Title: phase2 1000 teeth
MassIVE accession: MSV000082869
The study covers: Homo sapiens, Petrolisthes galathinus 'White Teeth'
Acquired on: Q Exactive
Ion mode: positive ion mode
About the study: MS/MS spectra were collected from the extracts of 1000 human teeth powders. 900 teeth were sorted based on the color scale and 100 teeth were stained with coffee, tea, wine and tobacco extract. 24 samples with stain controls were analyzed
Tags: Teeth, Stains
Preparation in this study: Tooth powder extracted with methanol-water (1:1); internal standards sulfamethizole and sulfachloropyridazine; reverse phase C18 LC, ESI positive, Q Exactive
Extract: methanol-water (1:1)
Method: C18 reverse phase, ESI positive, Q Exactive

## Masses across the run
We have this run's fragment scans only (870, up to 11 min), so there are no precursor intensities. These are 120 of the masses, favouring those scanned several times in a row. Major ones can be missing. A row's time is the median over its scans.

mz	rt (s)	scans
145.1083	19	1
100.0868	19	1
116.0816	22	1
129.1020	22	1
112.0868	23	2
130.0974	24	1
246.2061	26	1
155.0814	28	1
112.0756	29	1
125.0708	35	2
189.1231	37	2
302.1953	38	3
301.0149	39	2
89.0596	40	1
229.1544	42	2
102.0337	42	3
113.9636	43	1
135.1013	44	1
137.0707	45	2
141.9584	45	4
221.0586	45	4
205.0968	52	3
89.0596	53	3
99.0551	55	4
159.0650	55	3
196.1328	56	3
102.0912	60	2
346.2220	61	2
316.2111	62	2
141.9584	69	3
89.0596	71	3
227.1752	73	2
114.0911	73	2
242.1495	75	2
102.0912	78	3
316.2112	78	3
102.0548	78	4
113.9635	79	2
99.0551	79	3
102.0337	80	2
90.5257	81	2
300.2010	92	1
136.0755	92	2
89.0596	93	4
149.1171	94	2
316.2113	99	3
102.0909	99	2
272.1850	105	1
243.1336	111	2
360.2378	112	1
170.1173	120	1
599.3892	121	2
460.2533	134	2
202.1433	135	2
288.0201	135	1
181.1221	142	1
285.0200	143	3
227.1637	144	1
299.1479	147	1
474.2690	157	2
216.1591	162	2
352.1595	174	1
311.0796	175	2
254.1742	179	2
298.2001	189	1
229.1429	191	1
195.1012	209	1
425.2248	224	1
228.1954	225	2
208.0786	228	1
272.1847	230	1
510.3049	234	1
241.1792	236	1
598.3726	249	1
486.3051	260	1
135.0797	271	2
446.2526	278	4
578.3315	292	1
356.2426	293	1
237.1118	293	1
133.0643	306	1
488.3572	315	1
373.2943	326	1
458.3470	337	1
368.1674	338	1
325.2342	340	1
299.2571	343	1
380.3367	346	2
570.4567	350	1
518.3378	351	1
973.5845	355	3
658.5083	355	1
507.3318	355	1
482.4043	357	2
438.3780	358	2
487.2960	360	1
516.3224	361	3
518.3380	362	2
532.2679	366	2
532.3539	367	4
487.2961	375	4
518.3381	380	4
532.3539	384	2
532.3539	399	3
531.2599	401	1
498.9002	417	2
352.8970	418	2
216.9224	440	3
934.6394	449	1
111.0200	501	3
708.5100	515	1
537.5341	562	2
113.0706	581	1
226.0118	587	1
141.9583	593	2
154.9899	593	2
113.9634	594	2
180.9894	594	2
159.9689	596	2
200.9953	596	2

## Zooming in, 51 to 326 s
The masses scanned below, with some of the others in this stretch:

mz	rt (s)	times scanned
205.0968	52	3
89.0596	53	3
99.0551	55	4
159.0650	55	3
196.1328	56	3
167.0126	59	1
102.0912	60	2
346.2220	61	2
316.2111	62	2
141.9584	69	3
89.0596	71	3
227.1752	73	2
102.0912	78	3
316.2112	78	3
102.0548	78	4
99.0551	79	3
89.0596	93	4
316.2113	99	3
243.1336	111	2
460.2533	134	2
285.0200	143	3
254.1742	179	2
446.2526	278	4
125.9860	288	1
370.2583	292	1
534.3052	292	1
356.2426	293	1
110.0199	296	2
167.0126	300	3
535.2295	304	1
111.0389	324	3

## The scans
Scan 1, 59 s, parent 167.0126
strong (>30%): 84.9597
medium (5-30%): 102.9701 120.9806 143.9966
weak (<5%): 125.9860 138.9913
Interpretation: Reads as inorganic or metal-containing ion.

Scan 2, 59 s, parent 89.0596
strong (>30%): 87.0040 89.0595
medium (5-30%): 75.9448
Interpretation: Composition C4H9O2+; not identified further. A better scan would help confirm this.

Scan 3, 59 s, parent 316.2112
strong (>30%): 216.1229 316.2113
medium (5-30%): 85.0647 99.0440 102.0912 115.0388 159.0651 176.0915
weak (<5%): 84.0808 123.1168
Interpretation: Fragments: 216.1229 C10H18NO4+, 176.0915 C7H14NO4+, 159.0651 C7H11O4+, 115.0388 C5H7O3+, 102.0912 C5H12NO+, 85.0647 C5H9O+. [M+H]+ of C16H29NO5; best candidate, uncertain: COC(=O)CCC(=O)OCCN1C(C)(C)CC(O)CC1(C)C.
Candidates for C16H29NO5 [M+H]+, with the chance of each:
- COC(=O)CCC(=O)OCCN1C(C)(C)CC(O)CC1(C)C 66%
- C=C(CC(=O)OC)OOCCN1C(C)(C)CC(O)CC1(C)C 6%
- COC(=O)CCC(=O)OCCN1C(C)(C)CCC(O)C1(C)C 3%
- not listed 25%

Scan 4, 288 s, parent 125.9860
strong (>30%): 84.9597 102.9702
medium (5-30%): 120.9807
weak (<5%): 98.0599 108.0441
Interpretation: Probably not a sample metabolite as such: calcium adduct ion, CaC3H4NO2+.

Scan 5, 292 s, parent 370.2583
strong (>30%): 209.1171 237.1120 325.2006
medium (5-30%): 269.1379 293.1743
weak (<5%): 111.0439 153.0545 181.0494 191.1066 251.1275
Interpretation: Mass differences fit C2H7N to 325.2006. Assigned product ions: 325.2006 C18H29O5+, 293.1743 C17H25O4+, 269.1379 C14H21O5+, 209.1171 C12H17O3+, 181.0494 C9H9O4+, 153.0545 C8H9O3+. Tentative composition C20H36NO5+.

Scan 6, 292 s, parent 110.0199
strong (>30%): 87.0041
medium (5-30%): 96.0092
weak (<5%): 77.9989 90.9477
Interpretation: Reads as inorganic or metal-containing ion.

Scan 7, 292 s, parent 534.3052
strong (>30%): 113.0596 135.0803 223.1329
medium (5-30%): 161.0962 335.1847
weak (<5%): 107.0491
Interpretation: Assigned ions: 335.1847 C19H27O5+, 223.1329 C13H19O3+, 161.0962 C11H13O+, 135.0803 C9H11O+, 113.0596 C6H9O2+. C29H44NO8+; most likely C29H40O8 as [M+NH4]+. No structure assigned. Likely class: Benzene and substituted derivatives.
Candidates for C29H40O8 [M+NH4]+, with the chance of each:
- C=C(C)C(=O)OCCOCCOCCOc1ccc(C(C)(C)c2ccc(OCCOCCO)cc2)cc1 (in silico) 15%
- not listed 85%

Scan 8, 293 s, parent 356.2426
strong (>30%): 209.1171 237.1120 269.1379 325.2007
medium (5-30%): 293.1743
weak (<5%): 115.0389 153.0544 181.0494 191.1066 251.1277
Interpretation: Mass differences fit CH5N to 325.2007. C19H34NO5+; most likely C19H30O5 as [M+NH4]+. No structure assigned. A better scan would help confirm this.

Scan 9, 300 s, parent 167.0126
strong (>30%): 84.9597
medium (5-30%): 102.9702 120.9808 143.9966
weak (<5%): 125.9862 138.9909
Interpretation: Reads as inorganic or metal-containing ion.

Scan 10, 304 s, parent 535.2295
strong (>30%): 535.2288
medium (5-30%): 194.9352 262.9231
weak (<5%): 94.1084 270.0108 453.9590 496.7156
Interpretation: Composition C29H36NaO8+; not identified further. A better scan would help confirm this.

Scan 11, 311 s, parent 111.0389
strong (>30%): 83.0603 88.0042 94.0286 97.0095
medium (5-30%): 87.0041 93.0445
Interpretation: No formula scored well. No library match.

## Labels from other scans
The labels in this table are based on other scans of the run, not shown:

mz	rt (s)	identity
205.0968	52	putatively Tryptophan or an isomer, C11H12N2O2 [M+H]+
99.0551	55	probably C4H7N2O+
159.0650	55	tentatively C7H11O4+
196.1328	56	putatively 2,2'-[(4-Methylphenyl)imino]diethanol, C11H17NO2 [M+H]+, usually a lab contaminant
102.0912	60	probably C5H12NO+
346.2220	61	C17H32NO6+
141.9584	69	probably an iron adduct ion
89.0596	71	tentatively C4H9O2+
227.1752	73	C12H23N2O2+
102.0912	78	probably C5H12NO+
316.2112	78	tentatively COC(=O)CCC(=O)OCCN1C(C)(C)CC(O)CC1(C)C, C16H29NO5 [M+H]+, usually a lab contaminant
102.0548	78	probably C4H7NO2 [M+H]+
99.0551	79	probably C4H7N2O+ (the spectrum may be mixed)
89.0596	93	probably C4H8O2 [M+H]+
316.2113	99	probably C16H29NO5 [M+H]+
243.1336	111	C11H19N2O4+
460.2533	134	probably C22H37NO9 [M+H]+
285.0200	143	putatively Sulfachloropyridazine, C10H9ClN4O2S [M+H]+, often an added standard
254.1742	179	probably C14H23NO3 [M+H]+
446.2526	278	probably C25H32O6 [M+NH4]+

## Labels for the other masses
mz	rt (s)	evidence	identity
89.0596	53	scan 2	probably C4H9O2+
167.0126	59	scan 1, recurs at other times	probably an inorganic or metal-containing ion (perhaps background, or a peak's tail)
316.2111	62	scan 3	tentatively COC(=O)CCC(=O)OCCN1C(C)(C)CC(O)CC1(C)C, C16H29NO5 [M+H]+, usually a lab contaminant
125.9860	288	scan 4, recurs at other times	probably a calcium adduct ion (perhaps background, or a peak's tail)
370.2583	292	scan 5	tentatively C20H36NO5+
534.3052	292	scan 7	probably C29H40O8 [M+NH4]+
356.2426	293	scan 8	probably C19H30O5 [M+NH4]+
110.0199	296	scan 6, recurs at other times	probably an inorganic or metal-containing ion (perhaps background, or a peak's tail)
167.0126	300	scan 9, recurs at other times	probably an inorganic or metal-containing ion (perhaps background, or a peak's tail)
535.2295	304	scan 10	probably C29H36NaO8+
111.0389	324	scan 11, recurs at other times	no label (perhaps background, or a peak's tail)